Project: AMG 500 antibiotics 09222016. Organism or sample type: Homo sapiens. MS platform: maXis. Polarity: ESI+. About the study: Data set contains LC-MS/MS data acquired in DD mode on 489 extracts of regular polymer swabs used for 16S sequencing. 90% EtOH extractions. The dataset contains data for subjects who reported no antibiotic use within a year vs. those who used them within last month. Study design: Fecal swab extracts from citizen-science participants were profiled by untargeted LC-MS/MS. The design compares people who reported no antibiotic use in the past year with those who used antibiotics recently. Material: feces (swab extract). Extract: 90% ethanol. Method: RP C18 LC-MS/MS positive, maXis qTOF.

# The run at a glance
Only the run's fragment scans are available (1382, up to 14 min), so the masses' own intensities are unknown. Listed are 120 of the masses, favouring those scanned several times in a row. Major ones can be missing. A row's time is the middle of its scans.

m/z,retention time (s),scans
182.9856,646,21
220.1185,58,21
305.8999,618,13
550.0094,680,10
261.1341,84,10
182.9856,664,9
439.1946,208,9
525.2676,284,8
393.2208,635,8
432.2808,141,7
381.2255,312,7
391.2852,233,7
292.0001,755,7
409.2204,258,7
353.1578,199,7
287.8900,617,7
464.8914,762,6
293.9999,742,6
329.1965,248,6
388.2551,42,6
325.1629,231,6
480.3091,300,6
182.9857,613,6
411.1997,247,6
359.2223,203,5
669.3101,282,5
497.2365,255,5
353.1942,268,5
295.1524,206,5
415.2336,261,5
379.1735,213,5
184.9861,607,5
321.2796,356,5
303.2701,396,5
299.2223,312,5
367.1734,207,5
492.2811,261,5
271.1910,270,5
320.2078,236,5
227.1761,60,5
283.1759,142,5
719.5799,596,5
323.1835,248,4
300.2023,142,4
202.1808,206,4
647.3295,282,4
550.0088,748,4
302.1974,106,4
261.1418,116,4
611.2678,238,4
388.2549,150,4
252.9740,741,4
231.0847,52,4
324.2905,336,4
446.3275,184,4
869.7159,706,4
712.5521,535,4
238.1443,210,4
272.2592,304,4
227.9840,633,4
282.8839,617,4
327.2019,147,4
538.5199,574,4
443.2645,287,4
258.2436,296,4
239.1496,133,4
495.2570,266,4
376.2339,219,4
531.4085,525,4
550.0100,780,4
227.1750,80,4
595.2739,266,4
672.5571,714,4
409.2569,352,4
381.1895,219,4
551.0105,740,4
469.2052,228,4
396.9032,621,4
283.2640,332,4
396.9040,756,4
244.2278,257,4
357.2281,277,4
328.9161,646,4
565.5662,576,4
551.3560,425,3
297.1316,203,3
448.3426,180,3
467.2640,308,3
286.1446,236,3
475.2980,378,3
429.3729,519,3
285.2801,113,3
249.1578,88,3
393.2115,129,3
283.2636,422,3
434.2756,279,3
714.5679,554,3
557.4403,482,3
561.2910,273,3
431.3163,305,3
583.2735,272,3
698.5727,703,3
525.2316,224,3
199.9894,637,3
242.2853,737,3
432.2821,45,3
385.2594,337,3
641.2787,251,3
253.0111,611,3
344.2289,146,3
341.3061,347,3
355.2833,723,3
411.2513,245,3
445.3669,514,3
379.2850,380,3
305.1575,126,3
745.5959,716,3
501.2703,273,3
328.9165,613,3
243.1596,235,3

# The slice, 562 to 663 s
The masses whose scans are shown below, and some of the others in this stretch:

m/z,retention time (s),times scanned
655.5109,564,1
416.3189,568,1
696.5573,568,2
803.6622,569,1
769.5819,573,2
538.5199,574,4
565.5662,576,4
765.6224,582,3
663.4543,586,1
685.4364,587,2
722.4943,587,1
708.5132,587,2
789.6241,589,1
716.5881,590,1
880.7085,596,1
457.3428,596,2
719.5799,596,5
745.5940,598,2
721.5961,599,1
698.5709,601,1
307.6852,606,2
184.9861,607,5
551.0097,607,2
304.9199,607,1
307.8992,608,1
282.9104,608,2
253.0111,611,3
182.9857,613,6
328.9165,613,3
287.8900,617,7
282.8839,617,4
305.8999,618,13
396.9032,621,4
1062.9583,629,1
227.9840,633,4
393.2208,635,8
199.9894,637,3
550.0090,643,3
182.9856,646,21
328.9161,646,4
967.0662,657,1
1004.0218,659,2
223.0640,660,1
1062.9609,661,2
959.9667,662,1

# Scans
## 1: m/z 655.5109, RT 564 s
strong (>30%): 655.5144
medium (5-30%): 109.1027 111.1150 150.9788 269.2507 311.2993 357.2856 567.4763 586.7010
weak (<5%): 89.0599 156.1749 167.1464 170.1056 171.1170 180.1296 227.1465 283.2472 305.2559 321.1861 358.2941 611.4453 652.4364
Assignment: By mass alone: 171.1170 C13H15+, 156.1749 C10H22N+, 89.0599 C4H9O2+. No formula scored well. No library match.

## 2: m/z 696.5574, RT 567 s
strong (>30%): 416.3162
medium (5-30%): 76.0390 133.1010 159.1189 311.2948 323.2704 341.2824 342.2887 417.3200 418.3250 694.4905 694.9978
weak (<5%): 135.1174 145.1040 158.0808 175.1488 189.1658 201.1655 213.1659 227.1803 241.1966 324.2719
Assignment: Likely CCCCCC=CCC=CCCCCCCCC(=O)OC1CCC2(C)C(CCC3C2CCC2(C)C(C(C)CCC(=O)NCC(=O)O)CCC32)C1 or a close isomer (C44H73NO5, [M+H]+). Estimated probability 0.71. Class: Steroids and steroid derivatives.
Peak formulas, by exact mass:
76.0390 C2H6NO2+
133.1010 C10H13+
135.1174 C10H15+
175.1488 C13H19+
311.2948 C20H39O2+
416.3162 C26H42NO3+

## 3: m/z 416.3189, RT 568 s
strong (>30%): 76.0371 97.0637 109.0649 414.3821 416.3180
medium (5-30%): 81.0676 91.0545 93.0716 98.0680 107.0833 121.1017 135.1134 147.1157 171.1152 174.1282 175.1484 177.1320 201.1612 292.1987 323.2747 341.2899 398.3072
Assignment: Mass differences fit H2O to 398.3072. By mass alone: 174.1282 C12H16N+, 135.1134 C5H15N2O2+, 121.1017 C9H13+, 109.0649 C7H9O+, 91.0545 C7H7+. No formula scored well. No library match.

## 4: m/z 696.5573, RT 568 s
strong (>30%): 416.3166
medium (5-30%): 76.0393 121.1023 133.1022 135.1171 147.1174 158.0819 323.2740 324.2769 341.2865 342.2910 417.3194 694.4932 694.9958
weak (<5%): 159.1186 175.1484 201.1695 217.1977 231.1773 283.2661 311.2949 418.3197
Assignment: By mass alone: 135.1171 C10H15+, 76.0393 C2H6NO2+. No formula scored well. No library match.

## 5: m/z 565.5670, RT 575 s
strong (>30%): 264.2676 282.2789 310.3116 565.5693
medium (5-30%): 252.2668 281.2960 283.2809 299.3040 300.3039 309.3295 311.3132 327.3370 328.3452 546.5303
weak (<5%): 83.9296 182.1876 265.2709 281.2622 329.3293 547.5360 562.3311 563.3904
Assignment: Likely N-[2-(hexadecanoylamino)ethyl]octadecanamide, CCCCCCCCCCCCCCCCCC(=O)NCCNC(=O)CCCCCCCCCCCCCCC or a close isomer (C36H72N2O2, [M+H]+). Estimated probability 0.70.
Peak formulas, by exact mass:
264.2676 C18H34N+
281.2960 C18H37N2+
282.2789 C18H36NO+
327.3370 C20H43N2O+
565.5693 C36H73N2O2+ precursor

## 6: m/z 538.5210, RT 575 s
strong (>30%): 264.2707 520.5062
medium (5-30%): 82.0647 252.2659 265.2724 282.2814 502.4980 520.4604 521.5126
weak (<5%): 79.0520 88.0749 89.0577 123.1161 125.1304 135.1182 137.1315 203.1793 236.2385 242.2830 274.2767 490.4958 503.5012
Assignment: The ion is C34H68NO3+. A better scan would help confirm this.

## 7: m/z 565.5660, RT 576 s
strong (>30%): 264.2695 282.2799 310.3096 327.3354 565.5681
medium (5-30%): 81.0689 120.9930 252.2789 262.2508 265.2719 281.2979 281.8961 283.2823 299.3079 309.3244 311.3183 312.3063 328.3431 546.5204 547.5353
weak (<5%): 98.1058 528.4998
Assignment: Tentatively N-[2-(hexadecanoylamino)ethyl]octadecanamide, CCCCCCCCCCCCCCCCCC(=O)NCCNC(=O)CCCCCCCCCCCCCCC or a related isomer (C36H72N2O2, [M+H]+). Estimated probability 0.63.
Peak formulas, by exact mass:
81.0689 C6H9+
264.2695 C18H34N+
282.2799 C18H36NO+
310.3096 C20H40NO+
565.5681 C36H73N2O2+ precursor

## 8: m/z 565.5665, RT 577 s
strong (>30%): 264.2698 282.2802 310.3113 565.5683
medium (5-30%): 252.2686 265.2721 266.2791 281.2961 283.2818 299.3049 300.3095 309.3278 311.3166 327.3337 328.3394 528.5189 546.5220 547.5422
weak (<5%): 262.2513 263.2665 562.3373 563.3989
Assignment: Ion formula probably C36H73N2O2+.

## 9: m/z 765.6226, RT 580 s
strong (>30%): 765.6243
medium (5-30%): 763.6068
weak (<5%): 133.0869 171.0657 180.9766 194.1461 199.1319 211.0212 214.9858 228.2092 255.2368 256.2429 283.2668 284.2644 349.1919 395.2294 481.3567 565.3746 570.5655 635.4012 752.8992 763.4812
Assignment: Ion formula probably C44H86NaO8+. Another ion of the same compound would help confirm this.

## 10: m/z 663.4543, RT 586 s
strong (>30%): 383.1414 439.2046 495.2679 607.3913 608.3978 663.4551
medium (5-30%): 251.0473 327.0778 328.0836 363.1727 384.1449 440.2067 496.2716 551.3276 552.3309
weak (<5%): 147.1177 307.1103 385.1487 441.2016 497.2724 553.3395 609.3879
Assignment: Putatively Tris(2,4-di-tert-butylphenyl)phosphate (C42H63O4P, [M+H]+): CC(C)(C)c1ccc(OP(=O)(Oc2ccc(C(C)(C)C)cc2C(C)(C)C)Oc2ccc(C(C)(C)C)cc2C(C)(C)C)c(C(C)(C)C)c1.
Peak formulas, by exact mass:
327.0778 C18H16O4P+
383.1414 C22H24O4P+
439.2046 C26H32O4P+
551.3276 C34H48O4P+
607.3913 C38H56O4P+ (C4H8 lost)
608.3978 C38H57O4P+•
663.4551 C42H64O4P+ precursor

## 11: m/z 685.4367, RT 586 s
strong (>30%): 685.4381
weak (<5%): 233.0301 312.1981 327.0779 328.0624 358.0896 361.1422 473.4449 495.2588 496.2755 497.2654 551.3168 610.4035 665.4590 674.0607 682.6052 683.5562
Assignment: Elutes with scan 10, and the two masses fit one molecule, C42H63O4P, as [M+H]+ there and [M+Na]+ here. That would make the ion C42H63NaO4P+.

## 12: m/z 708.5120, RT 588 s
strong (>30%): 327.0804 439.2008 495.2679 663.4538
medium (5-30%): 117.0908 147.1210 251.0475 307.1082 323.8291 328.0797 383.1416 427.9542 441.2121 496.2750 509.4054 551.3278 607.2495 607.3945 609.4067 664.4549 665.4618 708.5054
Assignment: Mass differences fit C2H7N to 663.4538. By mass alone: 117.0908 C6H13O2+. No formula scored well. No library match.

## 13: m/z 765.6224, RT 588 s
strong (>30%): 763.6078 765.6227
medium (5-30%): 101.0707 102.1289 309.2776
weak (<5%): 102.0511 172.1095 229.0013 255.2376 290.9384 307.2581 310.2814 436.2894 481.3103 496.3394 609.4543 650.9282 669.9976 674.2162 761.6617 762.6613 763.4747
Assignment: Ion formula probably C44H86NaO8+. Another ion of the same compound would help confirm this.

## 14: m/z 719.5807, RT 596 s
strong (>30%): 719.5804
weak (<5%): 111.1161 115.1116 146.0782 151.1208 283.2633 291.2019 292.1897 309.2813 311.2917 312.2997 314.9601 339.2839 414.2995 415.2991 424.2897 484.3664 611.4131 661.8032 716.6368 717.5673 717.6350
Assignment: By mass alone: 115.1116 C7H15O+. No formula scored well. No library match.

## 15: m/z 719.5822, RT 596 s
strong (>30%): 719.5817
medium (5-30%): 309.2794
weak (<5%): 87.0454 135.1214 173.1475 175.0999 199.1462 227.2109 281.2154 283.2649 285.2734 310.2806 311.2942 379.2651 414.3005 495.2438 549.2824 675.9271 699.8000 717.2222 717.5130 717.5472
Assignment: Ion formula probably C44H79O7+.

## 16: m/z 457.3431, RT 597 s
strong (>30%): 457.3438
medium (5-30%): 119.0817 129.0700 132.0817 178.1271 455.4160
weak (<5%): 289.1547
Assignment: Ion formula probably C28H45N2O3+. Estimated probability 0.75.
Peak formulas, by exact mass:
119.0817 C4H11N2O2+
129.0700 C10H9+
132.0817 C9H10N+
289.1547 C16H21N2O3+
457.3438 C28H45N2O3+ precursor

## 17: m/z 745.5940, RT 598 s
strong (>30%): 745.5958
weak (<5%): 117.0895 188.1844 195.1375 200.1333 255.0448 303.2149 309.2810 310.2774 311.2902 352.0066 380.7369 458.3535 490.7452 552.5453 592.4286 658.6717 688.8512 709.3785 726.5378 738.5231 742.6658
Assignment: Ion formula probably C44H82NaO7+. Another ion of the same compound would help confirm this.

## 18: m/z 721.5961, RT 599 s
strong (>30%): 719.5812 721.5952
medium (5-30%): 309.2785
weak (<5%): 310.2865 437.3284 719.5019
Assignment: The ion is C42H82NaO7+. Another ion of the same compound would help confirm this.

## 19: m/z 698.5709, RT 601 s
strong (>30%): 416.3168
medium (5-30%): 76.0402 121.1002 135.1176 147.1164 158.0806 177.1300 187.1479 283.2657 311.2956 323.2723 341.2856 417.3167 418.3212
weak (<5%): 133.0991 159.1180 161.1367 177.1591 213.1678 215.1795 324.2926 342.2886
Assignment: Tentatively CCCCCCCCC=CCCCCCCCC(=O)OC1CCC2(C)C(CCC3C2CCC2(C)C(C(C)CCC(=O)NCC(=O)O)CCC32)C1 or a related isomer (C44H75NO5, [M+H]+). Estimated probability 0.55. Class: Steroids and steroid derivatives. A better scan would help confirm this.
Peak formulas, by exact mass:
76.0402 C2H6NO2+
135.1176 C10H15+
147.1164 C11H15+
158.0806 C7H12NO3+
187.1479 C14H19+
311.2956 C20H39O2+
323.2723 C24H35+
416.3168 C26H42NO3+

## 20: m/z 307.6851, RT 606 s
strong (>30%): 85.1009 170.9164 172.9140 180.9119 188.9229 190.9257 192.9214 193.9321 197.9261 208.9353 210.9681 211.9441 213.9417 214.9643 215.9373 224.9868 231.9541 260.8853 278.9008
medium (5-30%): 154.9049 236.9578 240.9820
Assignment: Reads as inorganic or metal-containing ion. Estimated probability 0.65.

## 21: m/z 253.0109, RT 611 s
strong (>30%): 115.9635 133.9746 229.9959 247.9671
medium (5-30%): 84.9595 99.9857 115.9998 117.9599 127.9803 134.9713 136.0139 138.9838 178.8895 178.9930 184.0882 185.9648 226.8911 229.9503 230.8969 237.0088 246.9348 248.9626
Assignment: Reads as inorganic or metal-containing ion. Estimated probability 0.65.

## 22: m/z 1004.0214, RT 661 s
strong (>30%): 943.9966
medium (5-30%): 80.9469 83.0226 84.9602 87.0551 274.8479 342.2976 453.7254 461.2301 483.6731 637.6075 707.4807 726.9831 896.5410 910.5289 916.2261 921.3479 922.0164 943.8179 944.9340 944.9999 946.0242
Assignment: Mass differences fit C2H4O2 to 943.9966. By mass alone: 87.0551 C3H7N2O+. No formula scored well. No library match.

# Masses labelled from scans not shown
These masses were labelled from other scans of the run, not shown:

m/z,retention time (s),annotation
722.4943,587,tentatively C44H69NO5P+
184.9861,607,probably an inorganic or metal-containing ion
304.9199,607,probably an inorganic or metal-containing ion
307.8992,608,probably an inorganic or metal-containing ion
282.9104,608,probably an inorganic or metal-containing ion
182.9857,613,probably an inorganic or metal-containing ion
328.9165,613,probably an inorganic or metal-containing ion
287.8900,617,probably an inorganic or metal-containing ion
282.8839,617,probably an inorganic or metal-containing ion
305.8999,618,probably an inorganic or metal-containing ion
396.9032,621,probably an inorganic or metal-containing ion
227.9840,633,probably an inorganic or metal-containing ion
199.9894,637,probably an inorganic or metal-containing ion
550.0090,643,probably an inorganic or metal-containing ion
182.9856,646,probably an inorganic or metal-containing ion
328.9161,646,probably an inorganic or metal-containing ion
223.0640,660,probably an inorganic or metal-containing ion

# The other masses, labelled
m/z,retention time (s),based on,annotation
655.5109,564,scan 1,not assigned
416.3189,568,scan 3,not assigned
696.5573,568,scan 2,"likely CCCCCC=CCC=CCCCCCCCC(=O)OC1CCC2(C)C(CCC3C2CCC2(C)C(C(C)CCC(=O)NCC(=O)O)CCC32)C1 or an isomer, C44H73NO5 [M+H]+"
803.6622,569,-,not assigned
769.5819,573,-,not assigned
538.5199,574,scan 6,probably C34H68NO3+
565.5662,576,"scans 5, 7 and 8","likely N-[2-(hexadecanoylamino)ethyl]octadecanamide or an isomer, C36H72N2O2 [M+H]+, usually a lab contaminant"
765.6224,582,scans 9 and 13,tentatively C44H86NaO8+
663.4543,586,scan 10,"putatively Tris(2,4-di-tert-butylphenyl)phosphate, C42H63O4P [M+H]+, usually a lab contaminant"
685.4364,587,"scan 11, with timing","probably [M+Na]+ of the molecule that gives 663.4543 (putatively Tris(2,4-di-tert-butylphenyl)phosphate), usually a lab contaminant"
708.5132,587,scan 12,not assigned
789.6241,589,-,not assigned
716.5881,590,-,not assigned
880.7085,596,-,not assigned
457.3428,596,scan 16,tentatively C28H45N2O3+
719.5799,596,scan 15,tentatively C44H79O7+
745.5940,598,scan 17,tentatively C44H82NaO7+
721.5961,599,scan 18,probably C42H82NaO7+
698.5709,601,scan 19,"tentatively CCCCCCCCC=CCCCCCCCC(=O)OC1CCC2(C)C(CCC3C2CCC2(C)C(C(C)CCC(=O)NCC(=O)O)CCC32)C1 or an isomer, C44H75NO5 [M+H]+"
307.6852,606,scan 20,probably an inorganic or metal-containing ion
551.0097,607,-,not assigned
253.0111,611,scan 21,probably an inorganic or metal-containing ion
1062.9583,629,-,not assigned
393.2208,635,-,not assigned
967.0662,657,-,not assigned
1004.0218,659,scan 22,not assigned
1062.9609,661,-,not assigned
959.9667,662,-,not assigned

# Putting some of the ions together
- At 586 s, 2 masses probably come from one molecule, putatively Tris(2,4-di-tert-butylphenyl)phosphate (C42H63O4P), usually a lab contaminant: 663.4543 [M+H]+ and 685.4364 [M+Na]+.